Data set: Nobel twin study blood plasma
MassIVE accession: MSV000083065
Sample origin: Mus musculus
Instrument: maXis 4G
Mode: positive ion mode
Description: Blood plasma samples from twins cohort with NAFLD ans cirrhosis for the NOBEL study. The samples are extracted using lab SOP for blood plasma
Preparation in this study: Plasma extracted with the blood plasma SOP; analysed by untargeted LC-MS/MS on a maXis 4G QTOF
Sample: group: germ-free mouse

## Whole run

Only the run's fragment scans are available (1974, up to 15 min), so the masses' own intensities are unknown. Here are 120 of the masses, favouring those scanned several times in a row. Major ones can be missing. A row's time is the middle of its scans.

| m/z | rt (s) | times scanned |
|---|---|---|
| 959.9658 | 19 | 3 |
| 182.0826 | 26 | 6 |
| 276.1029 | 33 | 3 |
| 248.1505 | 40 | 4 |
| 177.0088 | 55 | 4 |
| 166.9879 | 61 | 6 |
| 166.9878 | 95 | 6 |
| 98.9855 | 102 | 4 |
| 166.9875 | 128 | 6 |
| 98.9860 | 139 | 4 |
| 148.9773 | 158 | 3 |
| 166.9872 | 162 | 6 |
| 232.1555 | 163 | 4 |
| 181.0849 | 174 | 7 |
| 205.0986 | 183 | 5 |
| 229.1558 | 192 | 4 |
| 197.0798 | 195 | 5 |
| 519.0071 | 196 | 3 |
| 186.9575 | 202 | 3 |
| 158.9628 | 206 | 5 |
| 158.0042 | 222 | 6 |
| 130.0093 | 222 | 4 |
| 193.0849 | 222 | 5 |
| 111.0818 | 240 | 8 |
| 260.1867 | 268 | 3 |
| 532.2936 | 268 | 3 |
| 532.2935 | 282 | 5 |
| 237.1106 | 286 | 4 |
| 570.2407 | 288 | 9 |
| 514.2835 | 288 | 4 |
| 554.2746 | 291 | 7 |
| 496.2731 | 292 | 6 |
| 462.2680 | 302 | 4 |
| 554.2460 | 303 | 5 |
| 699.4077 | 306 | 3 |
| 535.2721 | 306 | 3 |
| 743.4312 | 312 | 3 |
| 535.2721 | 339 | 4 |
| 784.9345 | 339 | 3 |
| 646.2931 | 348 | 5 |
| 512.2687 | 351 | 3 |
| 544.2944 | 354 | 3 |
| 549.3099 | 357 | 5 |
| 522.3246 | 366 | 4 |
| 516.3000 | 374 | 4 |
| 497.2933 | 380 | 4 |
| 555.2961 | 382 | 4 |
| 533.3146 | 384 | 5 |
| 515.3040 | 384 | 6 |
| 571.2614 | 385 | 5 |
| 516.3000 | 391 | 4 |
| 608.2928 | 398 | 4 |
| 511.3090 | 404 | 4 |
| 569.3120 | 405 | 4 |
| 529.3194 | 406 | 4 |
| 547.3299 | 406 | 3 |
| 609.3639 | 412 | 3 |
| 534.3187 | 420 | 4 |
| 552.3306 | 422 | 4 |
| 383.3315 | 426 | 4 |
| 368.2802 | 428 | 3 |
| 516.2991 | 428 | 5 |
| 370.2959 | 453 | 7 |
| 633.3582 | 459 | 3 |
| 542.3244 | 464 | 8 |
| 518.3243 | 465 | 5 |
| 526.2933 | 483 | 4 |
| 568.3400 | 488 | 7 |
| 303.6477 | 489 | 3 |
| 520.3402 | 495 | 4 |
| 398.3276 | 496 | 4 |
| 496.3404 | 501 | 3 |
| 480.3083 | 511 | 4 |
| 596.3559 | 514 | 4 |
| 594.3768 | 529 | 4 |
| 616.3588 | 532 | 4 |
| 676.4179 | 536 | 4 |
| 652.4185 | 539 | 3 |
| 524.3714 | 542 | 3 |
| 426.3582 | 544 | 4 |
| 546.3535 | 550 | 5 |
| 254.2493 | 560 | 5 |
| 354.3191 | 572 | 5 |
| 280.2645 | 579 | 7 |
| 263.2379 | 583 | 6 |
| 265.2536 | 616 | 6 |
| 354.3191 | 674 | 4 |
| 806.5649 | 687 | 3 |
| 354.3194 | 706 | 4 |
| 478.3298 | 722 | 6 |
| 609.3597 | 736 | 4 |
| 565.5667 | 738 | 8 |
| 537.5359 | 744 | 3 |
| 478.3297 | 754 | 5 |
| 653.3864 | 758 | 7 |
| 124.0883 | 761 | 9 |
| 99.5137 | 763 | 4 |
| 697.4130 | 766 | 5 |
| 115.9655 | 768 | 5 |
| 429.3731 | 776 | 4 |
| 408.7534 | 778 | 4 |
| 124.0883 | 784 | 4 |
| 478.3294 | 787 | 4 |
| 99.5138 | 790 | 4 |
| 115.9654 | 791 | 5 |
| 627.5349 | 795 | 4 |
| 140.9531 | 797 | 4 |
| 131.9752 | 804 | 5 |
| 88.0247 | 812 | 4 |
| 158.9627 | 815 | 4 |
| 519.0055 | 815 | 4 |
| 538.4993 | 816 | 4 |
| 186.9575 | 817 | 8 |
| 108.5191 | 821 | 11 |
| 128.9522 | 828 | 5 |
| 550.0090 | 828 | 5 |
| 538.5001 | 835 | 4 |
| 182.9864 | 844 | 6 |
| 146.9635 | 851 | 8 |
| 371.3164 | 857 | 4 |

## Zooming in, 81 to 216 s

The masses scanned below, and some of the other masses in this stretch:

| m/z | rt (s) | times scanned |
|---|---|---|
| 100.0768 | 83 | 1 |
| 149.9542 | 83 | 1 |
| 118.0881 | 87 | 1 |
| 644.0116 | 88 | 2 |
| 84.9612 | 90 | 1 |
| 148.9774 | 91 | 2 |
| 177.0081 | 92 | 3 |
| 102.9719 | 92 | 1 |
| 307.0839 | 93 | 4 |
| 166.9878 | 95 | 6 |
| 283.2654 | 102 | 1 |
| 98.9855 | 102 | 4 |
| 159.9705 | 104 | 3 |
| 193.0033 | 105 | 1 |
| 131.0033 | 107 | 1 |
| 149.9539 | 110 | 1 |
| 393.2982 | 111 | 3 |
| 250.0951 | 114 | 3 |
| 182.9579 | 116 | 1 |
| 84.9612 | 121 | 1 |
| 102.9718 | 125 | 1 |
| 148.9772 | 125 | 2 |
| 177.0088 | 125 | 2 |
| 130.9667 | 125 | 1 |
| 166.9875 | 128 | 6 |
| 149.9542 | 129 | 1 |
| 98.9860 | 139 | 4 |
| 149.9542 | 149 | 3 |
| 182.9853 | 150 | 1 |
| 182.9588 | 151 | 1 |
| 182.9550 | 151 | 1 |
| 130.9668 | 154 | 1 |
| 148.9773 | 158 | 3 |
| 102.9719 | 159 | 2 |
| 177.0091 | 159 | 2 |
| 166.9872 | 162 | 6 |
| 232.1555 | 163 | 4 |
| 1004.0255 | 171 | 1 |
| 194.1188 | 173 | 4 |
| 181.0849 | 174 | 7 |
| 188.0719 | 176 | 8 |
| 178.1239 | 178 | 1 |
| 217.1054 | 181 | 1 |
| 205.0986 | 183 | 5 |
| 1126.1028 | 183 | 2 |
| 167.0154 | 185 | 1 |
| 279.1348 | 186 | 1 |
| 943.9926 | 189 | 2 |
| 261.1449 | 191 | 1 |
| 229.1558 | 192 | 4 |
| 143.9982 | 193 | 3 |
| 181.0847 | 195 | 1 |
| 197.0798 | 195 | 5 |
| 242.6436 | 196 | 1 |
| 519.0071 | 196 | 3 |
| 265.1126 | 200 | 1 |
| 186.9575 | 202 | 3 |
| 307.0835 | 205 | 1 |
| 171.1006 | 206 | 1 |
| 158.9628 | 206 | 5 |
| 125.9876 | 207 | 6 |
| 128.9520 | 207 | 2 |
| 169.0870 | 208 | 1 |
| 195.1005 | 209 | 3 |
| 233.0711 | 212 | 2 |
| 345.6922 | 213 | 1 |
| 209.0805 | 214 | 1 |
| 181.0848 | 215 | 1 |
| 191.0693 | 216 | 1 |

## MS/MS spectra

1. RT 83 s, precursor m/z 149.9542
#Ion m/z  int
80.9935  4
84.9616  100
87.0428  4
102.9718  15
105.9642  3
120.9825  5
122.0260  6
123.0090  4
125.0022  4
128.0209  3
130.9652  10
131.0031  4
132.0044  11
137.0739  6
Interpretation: Likely inorganic or metal-containing ion.

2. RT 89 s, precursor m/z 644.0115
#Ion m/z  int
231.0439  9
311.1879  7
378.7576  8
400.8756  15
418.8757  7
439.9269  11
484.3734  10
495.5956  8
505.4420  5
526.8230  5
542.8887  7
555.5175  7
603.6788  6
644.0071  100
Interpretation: Likely inorganic or metal-containing ion.

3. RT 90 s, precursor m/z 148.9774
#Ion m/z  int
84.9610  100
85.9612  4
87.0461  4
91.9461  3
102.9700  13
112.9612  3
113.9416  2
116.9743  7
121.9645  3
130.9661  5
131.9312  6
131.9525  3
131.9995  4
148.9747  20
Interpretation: Likely iron adduct ion: FeC2H7NO3+.

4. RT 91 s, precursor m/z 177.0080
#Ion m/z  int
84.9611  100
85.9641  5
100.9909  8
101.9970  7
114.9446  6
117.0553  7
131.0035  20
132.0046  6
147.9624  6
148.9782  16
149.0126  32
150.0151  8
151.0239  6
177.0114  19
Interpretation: Likely iron adduct ion: FeC4H11NO3+. A better scan would help confirm this.

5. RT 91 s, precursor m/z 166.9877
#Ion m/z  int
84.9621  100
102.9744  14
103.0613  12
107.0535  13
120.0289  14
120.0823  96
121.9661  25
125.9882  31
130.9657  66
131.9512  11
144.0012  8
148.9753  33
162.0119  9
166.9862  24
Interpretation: Likely inorganic or metal-containing ion.

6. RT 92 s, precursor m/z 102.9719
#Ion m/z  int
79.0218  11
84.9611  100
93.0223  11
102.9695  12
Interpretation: Likely inorganic or metal-containing ion.

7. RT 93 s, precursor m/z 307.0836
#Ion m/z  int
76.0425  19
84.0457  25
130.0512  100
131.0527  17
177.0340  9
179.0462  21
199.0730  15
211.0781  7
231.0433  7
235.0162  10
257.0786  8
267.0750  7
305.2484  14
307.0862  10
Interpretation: By mass alone: 130.0512 C5H8NO3+, 84.0457 C4H6NO+.

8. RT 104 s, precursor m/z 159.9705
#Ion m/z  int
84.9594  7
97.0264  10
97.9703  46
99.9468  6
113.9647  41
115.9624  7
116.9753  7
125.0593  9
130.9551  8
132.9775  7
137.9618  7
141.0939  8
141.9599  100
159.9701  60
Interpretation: Tentative composition C4H2NO4S+.
Peak assignments:
97.9703 = C3NOS+ (loss of CH2O3)
113.9647 = C3NO2S+ (loss of CH2O2)
141.9599 = C4NO3S+ (loss of H2O)
159.9701 = C4H2NO4S+ precursor

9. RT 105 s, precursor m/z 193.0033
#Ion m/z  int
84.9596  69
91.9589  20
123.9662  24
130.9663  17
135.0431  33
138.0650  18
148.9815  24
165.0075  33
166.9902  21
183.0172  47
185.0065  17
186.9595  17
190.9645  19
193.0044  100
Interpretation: No confident match or formula.

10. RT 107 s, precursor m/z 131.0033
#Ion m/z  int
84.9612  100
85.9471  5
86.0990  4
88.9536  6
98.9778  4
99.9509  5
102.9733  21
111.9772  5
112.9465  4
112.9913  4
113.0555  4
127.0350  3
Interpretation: Likely inorganic or metal-containing ion.

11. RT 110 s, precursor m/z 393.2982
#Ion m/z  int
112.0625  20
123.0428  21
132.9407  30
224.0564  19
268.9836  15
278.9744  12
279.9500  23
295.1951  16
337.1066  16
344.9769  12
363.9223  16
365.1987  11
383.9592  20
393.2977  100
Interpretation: Composition C22H42NaO4+; not identified further. This ion alone may not settle the call. Some main peaks are unassigned, so the spectrum may be mixed.

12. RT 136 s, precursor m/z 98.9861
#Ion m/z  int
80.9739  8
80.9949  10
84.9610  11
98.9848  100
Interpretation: Likely inorganic or metal-containing ion.

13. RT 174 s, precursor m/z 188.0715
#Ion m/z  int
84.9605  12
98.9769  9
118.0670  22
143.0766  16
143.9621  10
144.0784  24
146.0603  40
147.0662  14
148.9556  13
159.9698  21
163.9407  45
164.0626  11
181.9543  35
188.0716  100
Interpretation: Composition C11H10NO2+; not identified further. A better scan would help confirm this. Some main peaks are unassigned, so the spectrum may be mixed.

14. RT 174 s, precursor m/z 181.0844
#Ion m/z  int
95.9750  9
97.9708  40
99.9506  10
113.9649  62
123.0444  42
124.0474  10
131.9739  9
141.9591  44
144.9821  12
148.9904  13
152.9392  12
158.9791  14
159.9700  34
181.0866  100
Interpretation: Likely inorganic or metal-containing ion. A better scan would help confirm this.

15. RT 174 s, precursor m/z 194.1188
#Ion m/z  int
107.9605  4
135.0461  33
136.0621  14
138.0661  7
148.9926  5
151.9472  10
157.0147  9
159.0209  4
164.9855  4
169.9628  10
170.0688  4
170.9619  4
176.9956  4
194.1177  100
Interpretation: Tentative composition C11H16NO2+. A better scan would help confirm this.

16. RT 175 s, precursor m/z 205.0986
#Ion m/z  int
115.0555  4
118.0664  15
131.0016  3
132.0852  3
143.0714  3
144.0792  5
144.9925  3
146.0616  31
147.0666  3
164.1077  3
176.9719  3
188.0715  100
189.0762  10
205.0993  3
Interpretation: Tentative composition C11H13N2O2+. A better scan would help confirm this.
Possible structures for C11H12N2O2 [M+H]+ (probability):
Tryptophan, NC(Cc1c[nH]c2ccccc12)C(=O)O, p=0.17
none of these, p=0.83
Peak assignments:
115.0555 = C9H7+ (loss of C2H6N2O2)
118.0664 = C8H8N+ (loss of C3H5NO2)
146.0616 = C9H8NO+ (loss of C2H5NO)
188.0715 = C11H10NO2+ (loss of NH3)
205.0993 = C11H13N2O2+ precursor

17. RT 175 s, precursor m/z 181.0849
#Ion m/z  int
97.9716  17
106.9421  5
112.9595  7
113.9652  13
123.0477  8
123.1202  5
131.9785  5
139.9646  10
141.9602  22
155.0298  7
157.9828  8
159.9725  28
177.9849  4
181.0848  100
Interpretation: Likely inorganic or metal-containing ion.

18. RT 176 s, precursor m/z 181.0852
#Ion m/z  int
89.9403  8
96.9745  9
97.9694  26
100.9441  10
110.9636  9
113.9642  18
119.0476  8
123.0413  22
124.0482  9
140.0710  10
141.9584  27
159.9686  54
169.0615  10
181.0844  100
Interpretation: Unknown.

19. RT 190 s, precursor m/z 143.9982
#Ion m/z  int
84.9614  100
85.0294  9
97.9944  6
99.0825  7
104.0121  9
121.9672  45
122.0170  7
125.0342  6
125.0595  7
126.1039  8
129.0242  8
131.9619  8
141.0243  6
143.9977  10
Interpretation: Tentative composition C3H8Cl2NO+. This ion alone may not settle the call.
Peak assignments:
84.9614 = CH3Cl2+ (loss of C2H5NO)
143.9977 = C3H8Cl2NO+ precursor

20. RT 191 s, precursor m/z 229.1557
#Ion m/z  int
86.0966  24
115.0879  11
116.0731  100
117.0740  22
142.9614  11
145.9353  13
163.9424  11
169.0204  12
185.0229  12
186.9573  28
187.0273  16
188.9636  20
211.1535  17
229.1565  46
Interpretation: Composition C11H21N2O3+; not identified further. A better scan would help confirm this. Some main peaks are unassigned, so the spectrum may be mixed.

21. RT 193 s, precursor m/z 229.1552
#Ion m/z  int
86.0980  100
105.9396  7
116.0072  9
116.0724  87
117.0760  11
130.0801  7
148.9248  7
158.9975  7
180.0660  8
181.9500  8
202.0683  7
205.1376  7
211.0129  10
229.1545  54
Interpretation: C11H21N2O3+; most likely C11H20N2O3 as [M+H]+. No structure assigned. Some main peaks are unassigned, so the spectrum may be mixed.

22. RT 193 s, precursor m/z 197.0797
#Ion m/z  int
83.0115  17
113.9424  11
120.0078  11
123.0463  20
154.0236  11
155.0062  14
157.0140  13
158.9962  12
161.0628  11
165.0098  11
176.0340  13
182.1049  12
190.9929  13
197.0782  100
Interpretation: No annotation.

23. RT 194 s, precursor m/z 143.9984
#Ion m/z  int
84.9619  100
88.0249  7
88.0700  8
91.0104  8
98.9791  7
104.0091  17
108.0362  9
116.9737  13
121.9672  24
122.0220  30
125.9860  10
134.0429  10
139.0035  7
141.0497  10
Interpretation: Tentative composition C3H8Cl2NO+. This ion alone may not settle the call.

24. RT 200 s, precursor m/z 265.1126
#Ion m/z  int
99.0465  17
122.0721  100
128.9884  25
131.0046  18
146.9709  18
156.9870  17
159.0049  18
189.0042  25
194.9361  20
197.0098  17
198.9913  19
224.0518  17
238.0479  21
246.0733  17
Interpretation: Tentative composition C12H17N4OS+. Some main peaks are unassigned, so the spectrum may be mixed.

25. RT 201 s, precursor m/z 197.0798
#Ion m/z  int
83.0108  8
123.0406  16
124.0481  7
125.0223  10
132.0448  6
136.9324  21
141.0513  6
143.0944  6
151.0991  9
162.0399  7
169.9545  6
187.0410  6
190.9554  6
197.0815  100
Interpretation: Unknown.

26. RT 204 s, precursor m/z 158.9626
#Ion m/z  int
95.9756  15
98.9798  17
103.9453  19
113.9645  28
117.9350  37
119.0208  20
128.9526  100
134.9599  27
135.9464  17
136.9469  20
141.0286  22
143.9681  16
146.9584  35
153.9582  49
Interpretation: Likely salt cluster ion.

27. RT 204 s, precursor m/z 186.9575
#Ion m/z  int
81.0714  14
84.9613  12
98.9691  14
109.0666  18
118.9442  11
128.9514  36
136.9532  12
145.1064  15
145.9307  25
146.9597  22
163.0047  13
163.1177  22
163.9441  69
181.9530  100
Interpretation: Likely inorganic or metal-containing ion.

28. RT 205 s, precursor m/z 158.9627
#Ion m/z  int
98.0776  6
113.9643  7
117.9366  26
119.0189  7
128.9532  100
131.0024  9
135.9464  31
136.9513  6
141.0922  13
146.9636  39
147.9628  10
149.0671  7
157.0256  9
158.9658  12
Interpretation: Likely salt cluster ion.

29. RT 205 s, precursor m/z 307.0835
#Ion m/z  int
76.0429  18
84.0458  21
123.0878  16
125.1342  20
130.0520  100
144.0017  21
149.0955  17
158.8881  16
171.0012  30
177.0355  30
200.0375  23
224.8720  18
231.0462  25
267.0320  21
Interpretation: By mass alone: 84.0458 C4H6NO+.

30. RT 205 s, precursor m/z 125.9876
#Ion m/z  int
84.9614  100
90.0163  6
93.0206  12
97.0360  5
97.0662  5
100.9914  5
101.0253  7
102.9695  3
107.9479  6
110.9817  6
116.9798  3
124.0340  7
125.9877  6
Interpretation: Likely inorganic or metal-containing ion.

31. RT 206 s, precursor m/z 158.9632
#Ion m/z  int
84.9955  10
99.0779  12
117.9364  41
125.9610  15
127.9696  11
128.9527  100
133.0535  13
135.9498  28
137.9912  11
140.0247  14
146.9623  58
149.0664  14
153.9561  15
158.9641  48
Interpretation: Likely salt cluster ion.

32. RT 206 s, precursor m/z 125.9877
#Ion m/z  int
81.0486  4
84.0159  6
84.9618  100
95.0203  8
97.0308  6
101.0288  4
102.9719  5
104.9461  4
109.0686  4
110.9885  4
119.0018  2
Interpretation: Likely inorganic or metal-containing ion. A better scan would help confirm this.

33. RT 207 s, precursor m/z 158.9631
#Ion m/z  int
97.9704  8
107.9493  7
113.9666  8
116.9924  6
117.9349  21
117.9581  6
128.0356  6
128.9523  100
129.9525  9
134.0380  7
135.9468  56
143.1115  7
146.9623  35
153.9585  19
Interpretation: Likely salt cluster ion.

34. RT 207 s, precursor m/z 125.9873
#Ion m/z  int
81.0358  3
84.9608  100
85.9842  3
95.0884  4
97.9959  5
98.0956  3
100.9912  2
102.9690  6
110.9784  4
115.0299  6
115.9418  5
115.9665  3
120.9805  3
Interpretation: Likely inorganic or metal-containing ion.

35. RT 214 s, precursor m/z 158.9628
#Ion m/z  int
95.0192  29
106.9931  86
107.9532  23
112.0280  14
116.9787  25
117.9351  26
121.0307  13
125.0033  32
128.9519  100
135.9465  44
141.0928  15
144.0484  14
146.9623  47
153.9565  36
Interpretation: Likely salt cluster ion. A better scan would help confirm this.

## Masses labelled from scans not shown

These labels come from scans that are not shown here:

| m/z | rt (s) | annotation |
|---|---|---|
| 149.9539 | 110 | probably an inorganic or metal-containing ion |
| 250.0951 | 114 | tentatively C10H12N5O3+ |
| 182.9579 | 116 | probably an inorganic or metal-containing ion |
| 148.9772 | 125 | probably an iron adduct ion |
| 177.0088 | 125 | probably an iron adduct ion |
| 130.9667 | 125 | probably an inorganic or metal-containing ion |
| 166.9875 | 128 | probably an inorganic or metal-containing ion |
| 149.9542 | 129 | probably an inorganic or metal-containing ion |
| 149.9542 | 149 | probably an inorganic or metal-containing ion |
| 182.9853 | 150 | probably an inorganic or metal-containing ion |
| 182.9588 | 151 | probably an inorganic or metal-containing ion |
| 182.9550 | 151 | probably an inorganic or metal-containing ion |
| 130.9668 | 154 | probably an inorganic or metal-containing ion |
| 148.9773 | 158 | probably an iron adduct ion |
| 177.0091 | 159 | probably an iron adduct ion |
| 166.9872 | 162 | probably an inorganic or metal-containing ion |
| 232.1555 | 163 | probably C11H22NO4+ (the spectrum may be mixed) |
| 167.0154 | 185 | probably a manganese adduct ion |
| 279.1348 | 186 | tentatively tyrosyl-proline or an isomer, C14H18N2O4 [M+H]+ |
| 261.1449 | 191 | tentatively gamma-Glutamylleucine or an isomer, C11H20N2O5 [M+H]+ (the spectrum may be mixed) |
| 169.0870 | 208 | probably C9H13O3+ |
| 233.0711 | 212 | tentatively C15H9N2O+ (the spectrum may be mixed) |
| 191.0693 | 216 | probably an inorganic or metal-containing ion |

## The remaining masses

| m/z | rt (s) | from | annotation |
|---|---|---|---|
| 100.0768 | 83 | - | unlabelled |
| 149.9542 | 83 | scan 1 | probably an inorganic or metal-containing ion |
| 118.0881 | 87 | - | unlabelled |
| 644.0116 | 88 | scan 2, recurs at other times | probably an inorganic or metal-containing ion (perhaps background, or a peak's tail) |
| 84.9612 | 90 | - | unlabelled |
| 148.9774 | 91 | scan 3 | probably an iron adduct ion |
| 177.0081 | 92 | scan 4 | probably an iron adduct ion |
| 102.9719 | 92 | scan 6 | probably an inorganic or metal-containing ion |
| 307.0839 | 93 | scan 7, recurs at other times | unlabelled (perhaps background, or a peak's tail) |
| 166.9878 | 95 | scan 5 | probably an inorganic or metal-containing ion |
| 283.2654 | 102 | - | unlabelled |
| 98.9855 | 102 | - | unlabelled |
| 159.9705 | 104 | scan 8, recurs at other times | tentatively C4H2NO4S+ (perhaps background, or a peak's tail) |
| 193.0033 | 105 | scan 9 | unlabelled |
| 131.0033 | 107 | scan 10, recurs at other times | probably an inorganic or metal-containing ion (perhaps background, or a peak's tail) |
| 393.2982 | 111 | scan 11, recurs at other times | probably C22H42NaO4+ (the spectrum may be mixed) (perhaps background, or a peak's tail) |
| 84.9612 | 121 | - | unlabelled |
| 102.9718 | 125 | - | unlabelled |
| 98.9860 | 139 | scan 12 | probably an inorganic or metal-containing ion |
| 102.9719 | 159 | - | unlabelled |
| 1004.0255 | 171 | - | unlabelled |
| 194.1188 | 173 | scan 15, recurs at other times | tentatively C11H16NO2+ (perhaps background, or a peak's tail) |
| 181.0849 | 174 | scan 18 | unlabelled |
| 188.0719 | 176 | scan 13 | probably C11H10NO2+ (the spectrum may be mixed) |
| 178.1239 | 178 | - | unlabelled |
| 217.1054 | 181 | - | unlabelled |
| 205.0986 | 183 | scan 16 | tentatively C11H13N2O2+ |
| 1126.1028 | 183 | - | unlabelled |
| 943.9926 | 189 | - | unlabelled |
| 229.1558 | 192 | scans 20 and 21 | probably C11H20N2O3 [M+H]+ (the spectrum may be mixed) |
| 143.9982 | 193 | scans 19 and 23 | tentatively C3H8Cl2NO+ |
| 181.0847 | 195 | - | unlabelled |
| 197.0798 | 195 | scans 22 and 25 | unlabelled |
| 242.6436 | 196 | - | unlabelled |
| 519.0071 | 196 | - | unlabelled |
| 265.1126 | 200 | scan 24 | tentatively C12H17N4OS+ (the spectrum may be mixed) |
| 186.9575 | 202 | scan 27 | probably an inorganic or metal-containing ion |
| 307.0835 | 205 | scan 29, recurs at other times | unlabelled (perhaps background, or a peak's tail) |
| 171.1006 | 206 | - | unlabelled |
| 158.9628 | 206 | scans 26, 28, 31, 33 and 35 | probably a salt cluster ion |
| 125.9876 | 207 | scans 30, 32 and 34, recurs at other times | probably an inorganic or metal-containing ion (perhaps background, or a peak's tail) |
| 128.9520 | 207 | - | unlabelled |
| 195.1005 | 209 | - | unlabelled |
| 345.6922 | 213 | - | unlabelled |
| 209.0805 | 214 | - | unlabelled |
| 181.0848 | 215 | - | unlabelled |